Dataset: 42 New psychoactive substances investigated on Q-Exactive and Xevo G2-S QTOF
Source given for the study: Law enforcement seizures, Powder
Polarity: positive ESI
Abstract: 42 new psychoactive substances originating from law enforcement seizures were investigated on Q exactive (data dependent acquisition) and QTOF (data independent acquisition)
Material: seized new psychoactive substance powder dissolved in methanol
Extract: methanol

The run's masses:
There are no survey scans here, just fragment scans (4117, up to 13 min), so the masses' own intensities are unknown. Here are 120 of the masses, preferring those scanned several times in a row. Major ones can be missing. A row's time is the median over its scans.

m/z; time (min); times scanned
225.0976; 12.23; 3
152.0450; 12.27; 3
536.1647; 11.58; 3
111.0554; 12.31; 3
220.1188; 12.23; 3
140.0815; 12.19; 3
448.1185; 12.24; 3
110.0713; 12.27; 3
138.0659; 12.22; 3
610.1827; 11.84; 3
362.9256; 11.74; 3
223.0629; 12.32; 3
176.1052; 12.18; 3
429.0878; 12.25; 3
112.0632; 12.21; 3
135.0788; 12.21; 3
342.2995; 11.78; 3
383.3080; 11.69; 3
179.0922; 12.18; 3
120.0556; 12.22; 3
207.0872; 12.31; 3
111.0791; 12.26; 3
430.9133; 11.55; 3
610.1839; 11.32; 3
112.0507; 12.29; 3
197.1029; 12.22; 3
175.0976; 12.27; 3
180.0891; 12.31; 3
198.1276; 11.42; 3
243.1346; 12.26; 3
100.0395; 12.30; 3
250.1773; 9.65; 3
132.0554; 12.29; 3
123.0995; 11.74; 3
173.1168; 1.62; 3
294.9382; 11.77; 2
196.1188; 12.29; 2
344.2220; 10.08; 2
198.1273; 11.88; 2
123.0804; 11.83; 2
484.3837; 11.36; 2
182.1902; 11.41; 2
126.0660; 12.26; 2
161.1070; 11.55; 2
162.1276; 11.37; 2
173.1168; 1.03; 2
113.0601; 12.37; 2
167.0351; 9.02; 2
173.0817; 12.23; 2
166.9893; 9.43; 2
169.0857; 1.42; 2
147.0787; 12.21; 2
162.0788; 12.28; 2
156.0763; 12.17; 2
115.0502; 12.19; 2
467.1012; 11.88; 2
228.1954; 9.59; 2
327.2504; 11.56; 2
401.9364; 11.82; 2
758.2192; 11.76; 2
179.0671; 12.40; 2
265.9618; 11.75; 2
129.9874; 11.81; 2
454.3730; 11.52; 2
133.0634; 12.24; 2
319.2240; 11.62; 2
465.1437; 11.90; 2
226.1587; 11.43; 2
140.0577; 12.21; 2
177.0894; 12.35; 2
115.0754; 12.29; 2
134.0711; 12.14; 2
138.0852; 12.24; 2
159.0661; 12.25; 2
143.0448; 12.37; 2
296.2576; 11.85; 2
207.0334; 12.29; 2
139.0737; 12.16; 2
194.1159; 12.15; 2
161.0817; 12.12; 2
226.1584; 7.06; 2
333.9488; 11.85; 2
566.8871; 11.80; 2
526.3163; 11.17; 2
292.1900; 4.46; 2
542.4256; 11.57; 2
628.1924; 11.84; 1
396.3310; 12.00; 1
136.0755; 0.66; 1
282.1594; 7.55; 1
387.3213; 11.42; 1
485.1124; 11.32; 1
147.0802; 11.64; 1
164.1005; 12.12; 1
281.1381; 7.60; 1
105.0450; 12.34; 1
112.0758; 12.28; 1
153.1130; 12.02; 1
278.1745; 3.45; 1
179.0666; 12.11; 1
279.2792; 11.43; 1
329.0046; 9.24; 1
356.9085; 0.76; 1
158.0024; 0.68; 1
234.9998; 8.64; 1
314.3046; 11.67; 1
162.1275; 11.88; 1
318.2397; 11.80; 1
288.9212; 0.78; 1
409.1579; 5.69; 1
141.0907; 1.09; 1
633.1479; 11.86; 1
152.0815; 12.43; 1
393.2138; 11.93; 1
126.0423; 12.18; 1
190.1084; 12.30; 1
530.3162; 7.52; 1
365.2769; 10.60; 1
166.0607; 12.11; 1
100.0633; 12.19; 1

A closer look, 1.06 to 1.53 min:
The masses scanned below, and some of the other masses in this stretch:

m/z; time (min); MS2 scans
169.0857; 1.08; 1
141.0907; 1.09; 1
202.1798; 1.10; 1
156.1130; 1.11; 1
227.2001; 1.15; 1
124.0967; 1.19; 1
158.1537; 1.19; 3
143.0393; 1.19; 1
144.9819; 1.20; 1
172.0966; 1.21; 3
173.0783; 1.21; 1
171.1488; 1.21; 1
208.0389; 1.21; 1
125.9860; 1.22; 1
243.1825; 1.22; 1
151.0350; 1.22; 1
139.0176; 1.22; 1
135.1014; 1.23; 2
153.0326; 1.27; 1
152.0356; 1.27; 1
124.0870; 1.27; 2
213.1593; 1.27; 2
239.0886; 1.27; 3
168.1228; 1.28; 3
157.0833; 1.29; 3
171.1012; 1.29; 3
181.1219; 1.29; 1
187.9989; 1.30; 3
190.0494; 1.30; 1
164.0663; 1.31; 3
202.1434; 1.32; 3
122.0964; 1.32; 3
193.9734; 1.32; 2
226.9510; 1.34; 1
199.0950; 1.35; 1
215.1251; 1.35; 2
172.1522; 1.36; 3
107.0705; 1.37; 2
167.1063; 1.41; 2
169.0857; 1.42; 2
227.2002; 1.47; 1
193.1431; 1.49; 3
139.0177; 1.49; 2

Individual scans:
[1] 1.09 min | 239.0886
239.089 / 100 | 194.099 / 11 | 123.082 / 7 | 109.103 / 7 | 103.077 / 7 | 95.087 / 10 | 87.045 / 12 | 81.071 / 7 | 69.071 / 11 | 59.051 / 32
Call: Tentative composition C10H16NaO5+. Another ion of the same compound would help confirm this.

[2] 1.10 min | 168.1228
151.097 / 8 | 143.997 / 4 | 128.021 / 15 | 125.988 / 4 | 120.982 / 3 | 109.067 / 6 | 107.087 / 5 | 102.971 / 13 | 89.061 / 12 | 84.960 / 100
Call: Ion formula C6H18NO4+; adduct and structure open. Much of the strong signal is not assigned to this ion.

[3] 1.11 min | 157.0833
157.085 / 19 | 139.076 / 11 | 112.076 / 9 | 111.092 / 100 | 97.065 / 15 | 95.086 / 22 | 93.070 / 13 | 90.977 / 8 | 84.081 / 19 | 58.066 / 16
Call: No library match. No confident formula. Low-mass fragments fit 111.092 C6H11N2+, 84.081 C5H10N+.

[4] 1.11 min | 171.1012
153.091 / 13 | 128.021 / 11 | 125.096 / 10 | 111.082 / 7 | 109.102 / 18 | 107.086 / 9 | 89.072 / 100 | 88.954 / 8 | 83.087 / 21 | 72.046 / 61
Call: Ion formula C9H15O3+; adduct and structure open. Another ion of the same compound would help confirm this. Much of the strong signal is not assigned to this ion.

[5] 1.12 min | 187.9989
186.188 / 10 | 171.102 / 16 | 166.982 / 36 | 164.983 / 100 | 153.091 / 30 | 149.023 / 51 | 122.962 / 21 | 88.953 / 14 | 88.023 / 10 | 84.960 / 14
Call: Reads as inorganic or metal-containing ion. Estimated probability 0.80.

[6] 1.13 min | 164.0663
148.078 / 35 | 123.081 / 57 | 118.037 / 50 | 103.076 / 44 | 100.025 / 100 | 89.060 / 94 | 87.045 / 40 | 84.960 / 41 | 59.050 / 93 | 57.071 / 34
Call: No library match. No confident formula.

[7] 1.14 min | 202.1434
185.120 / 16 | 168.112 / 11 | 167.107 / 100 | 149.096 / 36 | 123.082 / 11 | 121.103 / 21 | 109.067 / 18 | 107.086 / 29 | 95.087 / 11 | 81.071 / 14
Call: Tentative composition C10H20NO3+. This spectrum alone may not be enough to confirm it. Estimated probability 0.56.
Peak formulas, by exact mass:
m/z 107.086 C8H11+
m/z 149.096 C10H13O+ (2 H2O + NH3 lost)
m/z 167.107 C10H15O2+ (H2O + NH3 lost)

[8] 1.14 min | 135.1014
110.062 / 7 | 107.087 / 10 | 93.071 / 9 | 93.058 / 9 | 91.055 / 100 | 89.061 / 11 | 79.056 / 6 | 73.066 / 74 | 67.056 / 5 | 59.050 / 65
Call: Likely formula C6H14O3 ([M+H]+, ion C6H15O3+). Estimated probability 0.97. Likely class: Organooxygen compounds.
Possible structures for C6H14O3 [M+H]+ (probability):
2-(2-Ethoxyethoxy)ethanol, CCOCCOCCO 0.34
Diglyme, COCCOCCOC 0.06
other 0.60
Peak formulas, by exact mass:
m/z 59.050 C3H7O+ (C3H8O2 lost)
m/z 73.066 C4H9O+ (C2H6O2 lost)

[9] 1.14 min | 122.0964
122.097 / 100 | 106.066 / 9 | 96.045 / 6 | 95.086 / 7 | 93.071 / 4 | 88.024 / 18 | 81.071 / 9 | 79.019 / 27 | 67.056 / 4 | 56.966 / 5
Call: Ion formula C8H12N+; adduct and structure open.

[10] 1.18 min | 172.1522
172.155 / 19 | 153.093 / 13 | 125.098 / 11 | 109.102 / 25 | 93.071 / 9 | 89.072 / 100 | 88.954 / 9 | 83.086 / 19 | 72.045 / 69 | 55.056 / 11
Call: [M+H]+ of C9H18N2O; best candidate, uncertain: 3-Cyclohexyl-1,1-dimethylurea, CN(C)C(=O)NC1CCCCC1. What was isolated is the M+1 isotope of that ion. Estimated probability 0.62.

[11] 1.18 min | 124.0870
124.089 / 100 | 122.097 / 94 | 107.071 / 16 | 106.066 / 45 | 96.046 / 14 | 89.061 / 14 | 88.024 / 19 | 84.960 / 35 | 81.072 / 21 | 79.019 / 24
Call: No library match. No confident formula.

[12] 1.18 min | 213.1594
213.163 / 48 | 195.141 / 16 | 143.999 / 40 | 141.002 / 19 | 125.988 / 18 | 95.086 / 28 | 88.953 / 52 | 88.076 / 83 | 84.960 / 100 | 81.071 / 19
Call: Tentative composition C11H21N2O2+. This spectrum alone may not be enough to confirm it. Much of the strong signal is not assigned to this ion.

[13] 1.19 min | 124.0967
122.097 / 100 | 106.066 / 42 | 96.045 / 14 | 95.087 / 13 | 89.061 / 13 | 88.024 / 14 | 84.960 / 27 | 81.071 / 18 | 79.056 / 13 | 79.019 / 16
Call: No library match. No confident formula.

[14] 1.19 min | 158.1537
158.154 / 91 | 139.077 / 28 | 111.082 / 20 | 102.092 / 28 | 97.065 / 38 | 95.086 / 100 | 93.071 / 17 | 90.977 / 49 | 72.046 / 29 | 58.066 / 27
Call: Likely formula C9H19NO ([M+H]+, ion C9H20NO+).

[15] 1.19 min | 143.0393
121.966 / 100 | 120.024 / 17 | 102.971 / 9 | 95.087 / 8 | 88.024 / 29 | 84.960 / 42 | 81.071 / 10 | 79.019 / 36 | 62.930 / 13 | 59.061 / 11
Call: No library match. No confident formula. Low-mass fragments fit 81.071 C6H9+.

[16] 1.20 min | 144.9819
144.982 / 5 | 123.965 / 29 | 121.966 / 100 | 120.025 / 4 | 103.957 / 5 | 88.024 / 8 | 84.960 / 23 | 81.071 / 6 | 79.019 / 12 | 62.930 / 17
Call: Reads as inorganic or metal-containing ion. Estimated probability 0.80.

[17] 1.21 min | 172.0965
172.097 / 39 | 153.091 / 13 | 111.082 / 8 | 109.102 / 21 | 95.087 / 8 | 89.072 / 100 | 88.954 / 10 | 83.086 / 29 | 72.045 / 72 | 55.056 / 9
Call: Tentative composition C8H14NO3+.

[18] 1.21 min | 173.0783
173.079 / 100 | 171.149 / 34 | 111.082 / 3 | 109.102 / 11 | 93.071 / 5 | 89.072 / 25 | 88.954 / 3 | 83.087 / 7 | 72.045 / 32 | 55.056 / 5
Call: Tentative composition C6H14NaO4+. This spectrum alone may not be enough to confirm it.

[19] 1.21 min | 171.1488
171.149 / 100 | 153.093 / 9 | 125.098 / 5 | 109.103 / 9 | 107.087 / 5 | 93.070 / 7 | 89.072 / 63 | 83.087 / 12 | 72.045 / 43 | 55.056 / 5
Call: Likely formula C9H18N2O ([M+H]+, ion C9H19N2O+). This scan alone may not settle the call. Estimated probability 0.88.
Peak formulas, by exact mass:
m/z 72.045 C3H6NO+ (C6H13N lost)
m/z 89.072 C3H9N2O+ (C6H10 lost)
m/z 93.070 C7H9+
m/z 171.149 C9H19N2O+ precursor

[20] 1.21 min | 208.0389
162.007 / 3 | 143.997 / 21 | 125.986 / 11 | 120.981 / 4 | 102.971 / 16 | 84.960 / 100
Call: Likely calcium adduct ion: CaC7H10N3O2+. Estimated probability 0.80.

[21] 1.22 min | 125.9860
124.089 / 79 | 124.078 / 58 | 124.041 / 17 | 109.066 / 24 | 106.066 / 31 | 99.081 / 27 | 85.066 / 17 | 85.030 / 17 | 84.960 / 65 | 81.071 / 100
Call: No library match. No confident formula.

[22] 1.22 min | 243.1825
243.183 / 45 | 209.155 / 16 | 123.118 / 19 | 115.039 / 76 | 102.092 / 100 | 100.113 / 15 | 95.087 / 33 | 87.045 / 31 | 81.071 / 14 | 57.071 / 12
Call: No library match. No confident formula. Low-mass fragments fit 123.118 C9H15+, 102.092 C5H12NO+, 57.071 C4H9+.

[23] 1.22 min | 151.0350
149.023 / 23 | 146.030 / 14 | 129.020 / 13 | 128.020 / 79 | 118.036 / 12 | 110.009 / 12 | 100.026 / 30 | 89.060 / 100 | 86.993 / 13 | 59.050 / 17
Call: Likely magnesium adduct ion: MgC5H7N2O2+. Estimated probability 0.60.

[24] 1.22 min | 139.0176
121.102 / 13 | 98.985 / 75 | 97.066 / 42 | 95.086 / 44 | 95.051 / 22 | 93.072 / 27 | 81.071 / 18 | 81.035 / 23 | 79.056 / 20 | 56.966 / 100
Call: Likely calcium adduct ion: CaC4H7N2O+. This scan alone may not settle the call. Estimated probability 0.77.

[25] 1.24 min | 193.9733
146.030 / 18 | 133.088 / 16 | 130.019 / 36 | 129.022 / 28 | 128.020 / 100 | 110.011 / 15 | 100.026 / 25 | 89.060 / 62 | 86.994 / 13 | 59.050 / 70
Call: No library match. No confident formula.

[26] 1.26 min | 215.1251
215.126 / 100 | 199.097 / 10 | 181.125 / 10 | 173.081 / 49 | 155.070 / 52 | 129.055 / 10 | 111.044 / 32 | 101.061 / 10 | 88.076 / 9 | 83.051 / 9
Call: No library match. No confident formula.

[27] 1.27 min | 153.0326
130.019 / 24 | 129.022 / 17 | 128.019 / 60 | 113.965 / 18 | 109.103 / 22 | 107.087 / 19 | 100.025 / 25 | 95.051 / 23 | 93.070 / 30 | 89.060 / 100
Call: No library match. No confident formula. Low-mass fragments fit 89.060 C4H9O2+.

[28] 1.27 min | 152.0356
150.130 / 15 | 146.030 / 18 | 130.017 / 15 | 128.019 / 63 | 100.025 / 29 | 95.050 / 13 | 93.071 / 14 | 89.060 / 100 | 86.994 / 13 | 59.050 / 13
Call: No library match. No confident formula. Low-mass fragments fit 89.060 C4H9O2+.

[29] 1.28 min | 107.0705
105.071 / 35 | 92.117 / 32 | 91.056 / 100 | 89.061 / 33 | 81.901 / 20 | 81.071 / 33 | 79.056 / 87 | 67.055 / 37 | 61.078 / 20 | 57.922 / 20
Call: Likely formula C4H10O3 ([M+H]+, ion C4H11O3+). Much of the strong signal is not assigned to this ion.

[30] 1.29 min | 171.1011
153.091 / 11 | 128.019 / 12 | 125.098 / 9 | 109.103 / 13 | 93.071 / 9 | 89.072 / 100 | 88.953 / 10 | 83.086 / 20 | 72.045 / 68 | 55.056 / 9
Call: Tentative composition C9H15O3+. Another ion of the same compound would help confirm this.

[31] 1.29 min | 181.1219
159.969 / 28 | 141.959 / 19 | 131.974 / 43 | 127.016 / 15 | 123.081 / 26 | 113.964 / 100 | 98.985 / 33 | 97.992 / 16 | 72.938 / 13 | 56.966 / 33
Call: Likely formula C11H16O2 ([M+H]+, ion C11H17O2+). Much of the strong signal is not assigned to this ion.

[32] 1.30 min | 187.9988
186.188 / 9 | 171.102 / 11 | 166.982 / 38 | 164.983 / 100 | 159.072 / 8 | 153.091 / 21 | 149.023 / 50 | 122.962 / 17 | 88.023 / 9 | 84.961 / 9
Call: Reads as inorganic or metal-containing ion. Estimated probability 0.80.

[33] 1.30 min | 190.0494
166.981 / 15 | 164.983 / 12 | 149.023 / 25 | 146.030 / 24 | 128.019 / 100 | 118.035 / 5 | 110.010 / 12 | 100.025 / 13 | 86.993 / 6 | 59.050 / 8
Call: Tentative composition C10H8NO3+. This spectrum alone may not be enough to confirm it. Much of the strong signal is not assigned to this ion.

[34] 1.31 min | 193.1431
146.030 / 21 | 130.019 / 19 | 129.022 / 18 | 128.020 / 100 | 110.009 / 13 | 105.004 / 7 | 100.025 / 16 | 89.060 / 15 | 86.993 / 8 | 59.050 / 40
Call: Tentative composition C9H21O4+. This spectrum alone may not be enough to confirm it. Much of the strong signal is not assigned to this ion.

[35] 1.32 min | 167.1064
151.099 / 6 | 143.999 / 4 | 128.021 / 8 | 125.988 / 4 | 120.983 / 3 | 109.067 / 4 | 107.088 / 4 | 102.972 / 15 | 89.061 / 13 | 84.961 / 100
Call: Tentative composition C10H15O2+. Much of the strong signal is not assigned to this ion.

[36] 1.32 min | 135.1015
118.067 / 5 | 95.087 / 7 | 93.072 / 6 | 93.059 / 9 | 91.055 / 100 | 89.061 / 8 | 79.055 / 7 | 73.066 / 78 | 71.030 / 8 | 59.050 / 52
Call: Likely formula C6H14O3 ([M+H]+, ion C6H15O3+). Estimated probability 0.97. Likely class: Organooxygen compounds.
Possible structures for C6H14O3 [M+H]+ (probability):
2-(2-Ethoxyethoxy)ethanol, CCOCCOCCO 0.34
Diglyme, COCCOCCOC 0.06
other 0.60
Peak formulas, by exact mass:
m/z 59.050 C3H7O+ (C3H8O2 lost)
m/z 73.066 C4H9O+ (C2H6O2 lost)

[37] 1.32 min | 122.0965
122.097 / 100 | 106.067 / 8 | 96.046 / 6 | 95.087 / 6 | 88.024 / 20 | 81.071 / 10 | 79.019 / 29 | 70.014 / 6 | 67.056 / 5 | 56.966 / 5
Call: Ion formula C8H12N+; adduct and structure open. This scan alone may not settle the call.

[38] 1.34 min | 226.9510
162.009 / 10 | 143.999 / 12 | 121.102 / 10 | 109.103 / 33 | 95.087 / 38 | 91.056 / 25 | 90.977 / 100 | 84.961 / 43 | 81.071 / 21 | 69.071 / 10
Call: Reads as salt cluster ion. This scan alone may not settle the call. Estimated probability 0.78.

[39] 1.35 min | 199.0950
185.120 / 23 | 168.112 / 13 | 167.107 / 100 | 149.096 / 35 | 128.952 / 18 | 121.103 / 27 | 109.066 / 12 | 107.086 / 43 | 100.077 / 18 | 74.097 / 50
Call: Tentative composition C10H15O4+. This spectrum alone may not be enough to confirm it.

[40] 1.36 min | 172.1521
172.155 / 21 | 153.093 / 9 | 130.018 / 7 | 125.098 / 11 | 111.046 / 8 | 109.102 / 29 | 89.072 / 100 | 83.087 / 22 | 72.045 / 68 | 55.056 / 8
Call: [M+H]+ of C9H18N2O; best candidate, uncertain: 3-Cyclohexyl-1,1-dimethylurea, CN(C)C(=O)NC1CCCCC1. What was isolated is the M+1 isotope of that ion. Estimated probability 0.61.

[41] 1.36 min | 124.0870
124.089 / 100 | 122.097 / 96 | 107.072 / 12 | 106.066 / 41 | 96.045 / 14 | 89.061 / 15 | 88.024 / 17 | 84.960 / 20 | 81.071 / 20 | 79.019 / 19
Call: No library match. No confident formula. Low-mass fragments fit 81.071 C6H9+.

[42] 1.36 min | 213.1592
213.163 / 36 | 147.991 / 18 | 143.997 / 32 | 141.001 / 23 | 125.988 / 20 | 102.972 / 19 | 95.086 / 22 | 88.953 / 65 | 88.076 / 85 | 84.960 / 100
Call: Tentative composition C11H21N2O2+. This spectrum alone may not be enough to confirm it. Much of the strong signal is not assigned to this ion.

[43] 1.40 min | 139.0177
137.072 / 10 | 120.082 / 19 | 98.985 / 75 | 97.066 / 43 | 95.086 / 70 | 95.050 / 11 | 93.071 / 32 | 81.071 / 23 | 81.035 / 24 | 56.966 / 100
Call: Likely calcium adduct ion: CaC4H7N2O+. This scan alone may not settle the call. Estimated probability 0.77.

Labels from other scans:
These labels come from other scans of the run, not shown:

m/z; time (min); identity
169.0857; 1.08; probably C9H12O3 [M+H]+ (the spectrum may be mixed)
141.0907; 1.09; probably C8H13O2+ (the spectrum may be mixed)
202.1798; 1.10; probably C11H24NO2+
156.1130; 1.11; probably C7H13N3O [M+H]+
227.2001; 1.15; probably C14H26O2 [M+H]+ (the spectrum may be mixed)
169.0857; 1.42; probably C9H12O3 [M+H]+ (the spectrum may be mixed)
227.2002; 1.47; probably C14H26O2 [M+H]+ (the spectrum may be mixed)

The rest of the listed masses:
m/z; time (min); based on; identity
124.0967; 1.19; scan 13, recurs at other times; unknown (perhaps background, or a peak's tail)
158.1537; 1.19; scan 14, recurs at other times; probably C9H19NO [M+H]+ (perhaps background, or a peak's tail)
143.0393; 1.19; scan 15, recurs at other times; unknown (perhaps background, or a peak's tail)
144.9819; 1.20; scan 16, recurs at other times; probably an inorganic or metal-containing ion (perhaps background, or a peak's tail)
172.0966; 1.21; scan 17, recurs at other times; tentatively C8H14NO3+ (perhaps background, or a peak's tail)
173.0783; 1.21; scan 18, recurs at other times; tentatively C6H14NaO4+ (perhaps background, or a peak's tail)
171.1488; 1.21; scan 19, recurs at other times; probably C9H18N2O [M+H]+ (perhaps background, or a peak's tail)
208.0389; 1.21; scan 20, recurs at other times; probably a calcium adduct ion (perhaps background, or a peak's tail)
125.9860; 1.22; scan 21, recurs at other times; unknown (perhaps background, or a peak's tail)
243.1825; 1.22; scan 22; unknown
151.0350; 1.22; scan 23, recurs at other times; probably a magnesium adduct ion (perhaps background, or a peak's tail)
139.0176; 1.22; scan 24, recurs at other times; probably a calcium adduct ion (perhaps background, or a peak's tail)
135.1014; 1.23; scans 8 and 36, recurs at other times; probably C6H14O3 [M+H]+ (perhaps background, or a peak's tail)
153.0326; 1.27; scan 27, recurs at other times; unknown (perhaps background, or a peak's tail)
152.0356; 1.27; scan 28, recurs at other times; unknown (perhaps background, or a peak's tail)
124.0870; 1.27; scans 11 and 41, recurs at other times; unknown (perhaps background, or a peak's tail)
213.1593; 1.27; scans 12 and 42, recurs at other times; tentatively C11H21N2O2+ (the spectrum may be mixed) (perhaps background, or a peak's tail)
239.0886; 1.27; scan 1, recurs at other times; tentatively C10H16NaO5+ (perhaps background, or a peak's tail)
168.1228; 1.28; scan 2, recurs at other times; probably C6H18NO4+ (the spectrum may be mixed) (perhaps background, or a peak's tail)
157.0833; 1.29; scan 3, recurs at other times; unknown (perhaps background, or a peak's tail)
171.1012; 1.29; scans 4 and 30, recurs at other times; probably C9H15O3+ (the spectrum may be mixed) (perhaps background, or a peak's tail)
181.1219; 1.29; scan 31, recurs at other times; probably C11H16O2 [M+H]+ (the spectrum may be mixed) (perhaps background, or a peak's tail)
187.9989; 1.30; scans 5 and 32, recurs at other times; probably an inorganic or metal-containing ion (perhaps background, or a peak's tail)
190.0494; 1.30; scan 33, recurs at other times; tentatively C10H8NO3+ (the spectrum may be mixed) (perhaps background, or a peak's tail)
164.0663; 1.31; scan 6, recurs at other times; unknown (perhaps background, or a peak's tail)
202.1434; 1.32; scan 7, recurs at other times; tentatively C10H20NO3+ (perhaps background, or a peak's tail)
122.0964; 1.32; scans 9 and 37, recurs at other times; probably C8H12N+ (perhaps background, or a peak's tail)
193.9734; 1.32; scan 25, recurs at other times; unknown (perhaps background, or a peak's tail)
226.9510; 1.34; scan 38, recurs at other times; probably a salt cluster ion (perhaps background, or a peak's tail)
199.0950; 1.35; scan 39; tentatively C10H15O4+
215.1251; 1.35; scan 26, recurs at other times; unknown (perhaps background, or a peak's tail)
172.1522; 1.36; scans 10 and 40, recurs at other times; perhaps an isotope peak of C9H19N2O+ (perhaps background, or a peak's tail)
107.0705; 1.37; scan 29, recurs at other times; probably C4H10O3 [M+H]+ (the spectrum may be mixed) (perhaps background, or a peak's tail)
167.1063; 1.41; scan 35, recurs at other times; tentatively C10H15O2+ (the spectrum may be mixed) (perhaps background, or a peak's tail)
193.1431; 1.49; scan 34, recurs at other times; tentatively C9H21O4+ (the spectrum may be mixed) (perhaps background, or a peak's tail)
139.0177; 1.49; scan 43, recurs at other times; probably a calcium adduct ion (perhaps background, or a peak's tail)